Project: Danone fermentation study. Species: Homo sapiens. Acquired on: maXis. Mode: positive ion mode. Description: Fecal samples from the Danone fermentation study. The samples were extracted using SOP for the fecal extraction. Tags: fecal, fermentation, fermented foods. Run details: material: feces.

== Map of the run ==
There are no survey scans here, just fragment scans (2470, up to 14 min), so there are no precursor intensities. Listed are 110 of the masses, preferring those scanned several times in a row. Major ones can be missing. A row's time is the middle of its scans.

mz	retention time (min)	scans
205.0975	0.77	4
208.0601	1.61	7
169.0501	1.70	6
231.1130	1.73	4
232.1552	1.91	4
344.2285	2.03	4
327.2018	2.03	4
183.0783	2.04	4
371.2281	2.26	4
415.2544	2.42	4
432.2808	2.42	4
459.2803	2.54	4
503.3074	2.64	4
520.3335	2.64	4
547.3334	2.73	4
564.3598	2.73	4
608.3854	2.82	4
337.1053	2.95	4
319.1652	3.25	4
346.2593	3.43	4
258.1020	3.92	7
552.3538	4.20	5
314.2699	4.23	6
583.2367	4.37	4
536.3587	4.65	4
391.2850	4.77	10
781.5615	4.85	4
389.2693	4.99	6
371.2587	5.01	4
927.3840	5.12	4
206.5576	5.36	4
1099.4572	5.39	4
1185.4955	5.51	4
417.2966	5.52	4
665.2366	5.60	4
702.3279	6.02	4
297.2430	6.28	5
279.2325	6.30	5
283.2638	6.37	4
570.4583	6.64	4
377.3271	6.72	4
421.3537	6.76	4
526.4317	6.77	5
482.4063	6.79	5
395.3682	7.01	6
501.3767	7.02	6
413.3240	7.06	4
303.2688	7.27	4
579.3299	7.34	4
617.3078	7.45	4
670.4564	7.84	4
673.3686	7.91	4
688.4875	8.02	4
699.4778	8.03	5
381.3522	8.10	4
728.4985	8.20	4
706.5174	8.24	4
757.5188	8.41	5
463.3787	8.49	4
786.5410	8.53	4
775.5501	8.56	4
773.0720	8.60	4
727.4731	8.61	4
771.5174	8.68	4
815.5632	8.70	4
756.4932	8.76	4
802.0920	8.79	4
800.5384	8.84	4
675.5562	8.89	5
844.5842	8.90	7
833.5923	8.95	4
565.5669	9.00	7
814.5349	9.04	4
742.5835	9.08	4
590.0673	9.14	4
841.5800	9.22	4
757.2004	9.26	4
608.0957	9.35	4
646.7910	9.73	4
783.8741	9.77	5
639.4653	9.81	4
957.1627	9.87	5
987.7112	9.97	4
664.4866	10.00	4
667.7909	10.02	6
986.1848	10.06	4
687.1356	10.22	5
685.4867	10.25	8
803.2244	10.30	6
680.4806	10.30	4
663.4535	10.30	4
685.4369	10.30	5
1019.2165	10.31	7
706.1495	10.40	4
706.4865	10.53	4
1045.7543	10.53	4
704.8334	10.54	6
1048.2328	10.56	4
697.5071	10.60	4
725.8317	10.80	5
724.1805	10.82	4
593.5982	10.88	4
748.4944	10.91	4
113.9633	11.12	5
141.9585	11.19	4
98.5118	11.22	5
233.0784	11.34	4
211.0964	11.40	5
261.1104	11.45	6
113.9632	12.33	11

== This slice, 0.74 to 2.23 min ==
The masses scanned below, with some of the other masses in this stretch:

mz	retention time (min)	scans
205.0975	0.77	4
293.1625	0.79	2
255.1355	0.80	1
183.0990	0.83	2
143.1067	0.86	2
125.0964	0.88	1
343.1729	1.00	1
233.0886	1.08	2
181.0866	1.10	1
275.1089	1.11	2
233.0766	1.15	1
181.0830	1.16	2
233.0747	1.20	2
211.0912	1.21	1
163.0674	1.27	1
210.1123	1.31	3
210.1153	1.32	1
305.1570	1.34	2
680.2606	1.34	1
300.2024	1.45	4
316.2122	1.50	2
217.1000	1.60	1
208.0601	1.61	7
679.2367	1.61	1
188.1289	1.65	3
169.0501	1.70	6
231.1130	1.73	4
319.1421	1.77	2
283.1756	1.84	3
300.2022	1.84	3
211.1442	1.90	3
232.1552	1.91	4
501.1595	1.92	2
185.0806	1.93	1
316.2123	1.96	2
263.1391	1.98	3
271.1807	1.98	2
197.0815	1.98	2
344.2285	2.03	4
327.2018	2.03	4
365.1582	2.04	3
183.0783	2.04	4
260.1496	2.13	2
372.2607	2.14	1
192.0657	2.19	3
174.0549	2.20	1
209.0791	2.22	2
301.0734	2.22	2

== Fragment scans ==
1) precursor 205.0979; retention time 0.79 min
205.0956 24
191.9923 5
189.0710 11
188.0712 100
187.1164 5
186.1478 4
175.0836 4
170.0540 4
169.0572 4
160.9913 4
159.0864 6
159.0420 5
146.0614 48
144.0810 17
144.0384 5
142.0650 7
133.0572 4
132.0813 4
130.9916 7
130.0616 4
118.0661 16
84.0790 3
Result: Likely Tryptophan, NC(Cc1c[nH]c2ccccc12)C(=O)O (C11H12N2O2, [M+H]+). A better scan would help confirm this.
Fragment ions: m/z 142.0650 C10H8N+ (CH5NO2 lost) | m/z 144.0810 C10H10N+ (CH3NO2 lost) | m/z 188.0712 C11H10NO2+ (NH3 lost) | m/z 205.0956 precursor
Ranked candidates for C11H12N2O2 [M+H]+: 0.87 Tryptophan, NC(Cc1c[nH]c2ccccc12)C(=O)O | 0.13 something else

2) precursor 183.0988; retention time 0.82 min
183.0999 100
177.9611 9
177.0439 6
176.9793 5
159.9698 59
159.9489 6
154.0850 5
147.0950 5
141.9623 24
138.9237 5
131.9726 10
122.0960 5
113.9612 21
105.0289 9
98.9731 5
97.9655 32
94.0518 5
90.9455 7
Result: Reads as inorganic or metal-containing ion.

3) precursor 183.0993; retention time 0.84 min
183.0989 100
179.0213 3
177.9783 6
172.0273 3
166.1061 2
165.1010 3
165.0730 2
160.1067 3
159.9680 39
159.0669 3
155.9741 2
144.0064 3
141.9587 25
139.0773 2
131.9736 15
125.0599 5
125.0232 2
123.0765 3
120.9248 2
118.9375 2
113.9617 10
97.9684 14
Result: Reads as inorganic or metal-containing ion.

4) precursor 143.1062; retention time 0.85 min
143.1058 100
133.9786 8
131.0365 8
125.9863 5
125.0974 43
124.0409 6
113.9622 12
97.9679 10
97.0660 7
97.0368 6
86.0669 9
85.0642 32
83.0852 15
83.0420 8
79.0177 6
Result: Best ion formula, uncertain: C8H15O2+.

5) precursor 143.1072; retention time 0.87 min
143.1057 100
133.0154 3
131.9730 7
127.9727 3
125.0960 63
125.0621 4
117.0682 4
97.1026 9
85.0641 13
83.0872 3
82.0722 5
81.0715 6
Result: Best ion formula, uncertain: C8H15O2+.
Fragment ions: m/z 85.0641 C5H9O+ (C3H6O lost) | m/z 125.0960 C8H13O+ (H2O lost) | m/z 143.1057 precursor

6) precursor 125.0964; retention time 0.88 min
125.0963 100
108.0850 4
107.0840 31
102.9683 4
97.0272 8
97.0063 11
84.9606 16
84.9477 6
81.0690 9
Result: Ion formula C8H13O+; adduct and structure open. A better scan would help confirm this.

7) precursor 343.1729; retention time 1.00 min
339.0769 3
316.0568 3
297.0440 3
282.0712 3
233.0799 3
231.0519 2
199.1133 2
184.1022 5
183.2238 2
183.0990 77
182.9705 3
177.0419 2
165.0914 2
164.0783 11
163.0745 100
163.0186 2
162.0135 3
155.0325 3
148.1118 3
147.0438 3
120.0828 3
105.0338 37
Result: Not annotated.

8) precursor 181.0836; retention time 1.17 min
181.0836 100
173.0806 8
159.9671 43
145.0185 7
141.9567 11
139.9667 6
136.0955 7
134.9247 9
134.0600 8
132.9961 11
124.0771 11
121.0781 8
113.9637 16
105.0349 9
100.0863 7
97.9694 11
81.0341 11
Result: Reads as inorganic or metal-containing ion. A better scan would help confirm this.

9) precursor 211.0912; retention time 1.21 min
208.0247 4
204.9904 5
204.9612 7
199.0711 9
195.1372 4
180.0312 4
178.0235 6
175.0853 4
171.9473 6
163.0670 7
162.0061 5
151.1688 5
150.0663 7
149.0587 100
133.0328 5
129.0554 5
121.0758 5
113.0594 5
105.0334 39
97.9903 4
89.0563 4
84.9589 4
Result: Fragments with one fitting formula: 121.0758 C7H9N2+.

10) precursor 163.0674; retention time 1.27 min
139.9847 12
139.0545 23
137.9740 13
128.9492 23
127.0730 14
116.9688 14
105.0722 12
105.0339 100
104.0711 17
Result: Fragments with one fitting formula: 104.0711 C4H10NO2+.

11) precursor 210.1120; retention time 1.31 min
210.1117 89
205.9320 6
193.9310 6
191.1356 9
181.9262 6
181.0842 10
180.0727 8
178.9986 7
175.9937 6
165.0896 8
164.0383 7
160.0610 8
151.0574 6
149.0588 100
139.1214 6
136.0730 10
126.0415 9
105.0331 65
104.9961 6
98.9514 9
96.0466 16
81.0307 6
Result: Ion formula C11H16NO3+; adduct and structure open. Class: Benzene and substituted derivatives. A better scan would help confirm this.
Fragment ions: m/z 105.0331 C7H5O+ | m/z 149.0588 C9H9O2+ (C2H7NO lost) | m/z 210.1117 precursor

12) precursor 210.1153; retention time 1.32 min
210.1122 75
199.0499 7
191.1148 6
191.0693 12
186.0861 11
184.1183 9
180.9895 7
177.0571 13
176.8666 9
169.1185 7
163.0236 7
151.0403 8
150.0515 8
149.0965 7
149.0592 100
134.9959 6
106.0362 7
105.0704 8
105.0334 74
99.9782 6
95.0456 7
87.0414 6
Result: Unassigned.

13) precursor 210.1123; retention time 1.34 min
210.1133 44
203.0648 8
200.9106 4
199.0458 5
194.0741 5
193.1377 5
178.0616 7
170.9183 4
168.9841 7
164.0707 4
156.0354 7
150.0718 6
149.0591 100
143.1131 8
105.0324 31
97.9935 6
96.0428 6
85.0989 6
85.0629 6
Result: Ion formula C11H16NO3+; adduct and structure open. Class: Benzene and substituted derivatives. A better scan would help confirm this.
Fragment ions: m/z 149.0591 C9H9O2+ (C2H7NO lost) | m/z 164.0707 C9H10NO2+ (C2H6O lost) | m/z 210.1133 precursor

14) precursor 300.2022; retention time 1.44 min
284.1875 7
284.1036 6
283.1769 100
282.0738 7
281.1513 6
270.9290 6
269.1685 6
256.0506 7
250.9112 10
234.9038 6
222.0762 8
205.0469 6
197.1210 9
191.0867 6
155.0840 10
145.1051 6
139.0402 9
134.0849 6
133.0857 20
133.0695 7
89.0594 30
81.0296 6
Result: Best ion formula, uncertain: C12H30NO7+. The call may need more than this one scan.

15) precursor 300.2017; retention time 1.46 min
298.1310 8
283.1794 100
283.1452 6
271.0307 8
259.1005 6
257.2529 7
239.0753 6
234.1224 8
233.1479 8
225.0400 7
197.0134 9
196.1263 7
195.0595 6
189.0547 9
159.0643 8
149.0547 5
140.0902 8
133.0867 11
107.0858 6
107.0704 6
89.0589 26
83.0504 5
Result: Best ion formula, uncertain: C12H30NO7+. The call may need more than this one scan.

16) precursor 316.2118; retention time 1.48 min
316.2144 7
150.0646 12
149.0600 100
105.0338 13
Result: Ion formula C16H30NO5+; adduct and structure open. A better scan would help confirm this.
Fragment ions: m/z 105.0338 C7H5O+ | m/z 149.0600 C9H9O2+ | m/z 316.2144 precursor

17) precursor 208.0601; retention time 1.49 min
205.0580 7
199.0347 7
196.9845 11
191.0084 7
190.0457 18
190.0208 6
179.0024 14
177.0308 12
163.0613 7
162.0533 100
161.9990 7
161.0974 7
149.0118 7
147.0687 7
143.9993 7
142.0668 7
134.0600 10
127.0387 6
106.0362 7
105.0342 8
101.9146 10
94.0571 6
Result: Ion formula C10H10NO4+; adduct and structure open. A better scan would help confirm this.

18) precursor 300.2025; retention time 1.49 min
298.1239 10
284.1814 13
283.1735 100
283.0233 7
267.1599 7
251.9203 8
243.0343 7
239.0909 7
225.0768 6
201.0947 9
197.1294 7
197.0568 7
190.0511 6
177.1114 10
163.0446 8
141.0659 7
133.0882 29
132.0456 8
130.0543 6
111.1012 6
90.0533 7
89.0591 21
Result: Fragments with one fitting formula: 141.0659 C6H9N2O2+, 89.0591 C4H9O2+. Commonly read as 89.0591 (polyethylene glycol unit), though other structures fit.

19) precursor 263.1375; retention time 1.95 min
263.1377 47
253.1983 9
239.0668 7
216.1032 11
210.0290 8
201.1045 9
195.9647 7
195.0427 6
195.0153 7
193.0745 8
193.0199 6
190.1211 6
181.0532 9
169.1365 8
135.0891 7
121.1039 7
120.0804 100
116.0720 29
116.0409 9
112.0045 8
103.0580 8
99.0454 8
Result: Fragments with one fitting formula: 120.0804 C8H10N+. Commonly read as 120.0804 (phenylalanine immonium), though other structures fit.

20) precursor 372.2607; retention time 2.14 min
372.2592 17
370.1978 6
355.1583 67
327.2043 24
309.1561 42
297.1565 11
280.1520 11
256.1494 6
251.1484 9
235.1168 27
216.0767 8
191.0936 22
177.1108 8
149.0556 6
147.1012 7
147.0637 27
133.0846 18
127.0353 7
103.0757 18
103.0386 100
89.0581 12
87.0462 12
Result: Fragments with one fitting formula: 147.1012 C7H15O3+, 103.0757 C5H11O2+, 103.0386 C4H7O3+.

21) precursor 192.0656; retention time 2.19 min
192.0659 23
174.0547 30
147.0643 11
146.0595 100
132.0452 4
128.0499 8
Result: Ion formula C10H10NO3+; adduct and structure open. Class: Indoles and derivatives.
Fragment ions: m/z 128.0499 C9H6N+ (CH2O2 + H2O lost) | m/z 132.0452 C8H6NO+ (C2H4O2 lost) | m/z 146.0595 C9H8NO+ (CH2O2 lost) | m/z 174.0547 C10H8NO2+ (H2O lost) | m/z 192.0659 precursor

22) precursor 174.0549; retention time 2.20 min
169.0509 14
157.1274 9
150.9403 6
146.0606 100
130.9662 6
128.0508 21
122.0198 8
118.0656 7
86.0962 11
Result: Likely formula C10H7NO2 ([M+H]+, ion C10H8NO2+).
Fragment ions: m/z 118.0656 C8H8N+ (C2O2 lost) | m/z 146.0606 C9H8NO+ (CO lost)

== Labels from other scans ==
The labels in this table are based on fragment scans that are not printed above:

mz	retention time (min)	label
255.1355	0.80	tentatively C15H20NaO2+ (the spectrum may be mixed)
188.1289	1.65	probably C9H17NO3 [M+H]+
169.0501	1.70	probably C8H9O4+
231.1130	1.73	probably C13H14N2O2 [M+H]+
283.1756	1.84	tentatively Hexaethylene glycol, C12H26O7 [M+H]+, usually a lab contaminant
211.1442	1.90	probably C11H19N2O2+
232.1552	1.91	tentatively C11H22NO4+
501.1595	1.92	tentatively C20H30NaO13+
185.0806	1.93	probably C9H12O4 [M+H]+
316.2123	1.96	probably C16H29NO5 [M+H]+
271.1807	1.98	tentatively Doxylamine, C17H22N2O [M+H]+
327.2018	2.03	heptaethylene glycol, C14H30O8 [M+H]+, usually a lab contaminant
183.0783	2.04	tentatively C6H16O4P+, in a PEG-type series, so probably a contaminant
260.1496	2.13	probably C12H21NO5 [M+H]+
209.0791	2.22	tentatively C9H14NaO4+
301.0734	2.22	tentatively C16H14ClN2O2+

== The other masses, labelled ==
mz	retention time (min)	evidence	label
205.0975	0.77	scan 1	likely Tryptophan, C11H12N2O2 [M+H]+
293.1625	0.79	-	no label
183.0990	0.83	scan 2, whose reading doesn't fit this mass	no label
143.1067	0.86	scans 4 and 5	tentatively C8H15O2+
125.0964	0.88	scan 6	probably C8H13O+
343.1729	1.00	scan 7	no label
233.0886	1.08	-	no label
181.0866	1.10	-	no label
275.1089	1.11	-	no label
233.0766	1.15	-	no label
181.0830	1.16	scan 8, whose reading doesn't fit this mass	no label
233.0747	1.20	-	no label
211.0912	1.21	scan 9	no label
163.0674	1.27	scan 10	no label
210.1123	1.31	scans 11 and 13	probably C11H16NO3+
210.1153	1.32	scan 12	no label
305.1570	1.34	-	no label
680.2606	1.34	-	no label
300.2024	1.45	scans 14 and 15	tentatively C12H30NO7+
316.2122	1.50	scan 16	probably C16H30NO5+
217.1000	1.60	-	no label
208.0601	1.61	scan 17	probably C10H10NO4+
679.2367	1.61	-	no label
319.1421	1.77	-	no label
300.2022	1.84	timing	probably [M+NH4]+ of the molecule that gives 283.1756 (tentatively Hexaethylene glycol), usually a lab contaminant
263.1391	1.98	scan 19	no label
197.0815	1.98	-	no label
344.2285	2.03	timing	probably [M+NH4]+ of the molecule that gives 327.2018 (heptaethylene glycol), usually a lab contaminant
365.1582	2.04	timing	probably [M+K]+ of the molecule that gives 327.2018 (heptaethylene glycol), usually a lab contaminant
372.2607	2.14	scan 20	no label
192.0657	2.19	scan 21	C10H10NO3+
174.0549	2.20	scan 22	probably C10H7NO2 [M+H]+

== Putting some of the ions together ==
- At 1.84 min, 2 masses probably come from one molecule, tentatively Hexaethylene glycol (C12H26O7), usually a lab contaminant: 283.1756 [M+H]+ and 300.2022 [M+NH4]+.
- At 2.03 min, 3 masses probably come from one molecule, heptaethylene glycol (C14H30O8), usually a lab contaminant: 327.2018 [M+H]+, 344.2285 [M+NH4]+ and 365.1582 [M+K]+.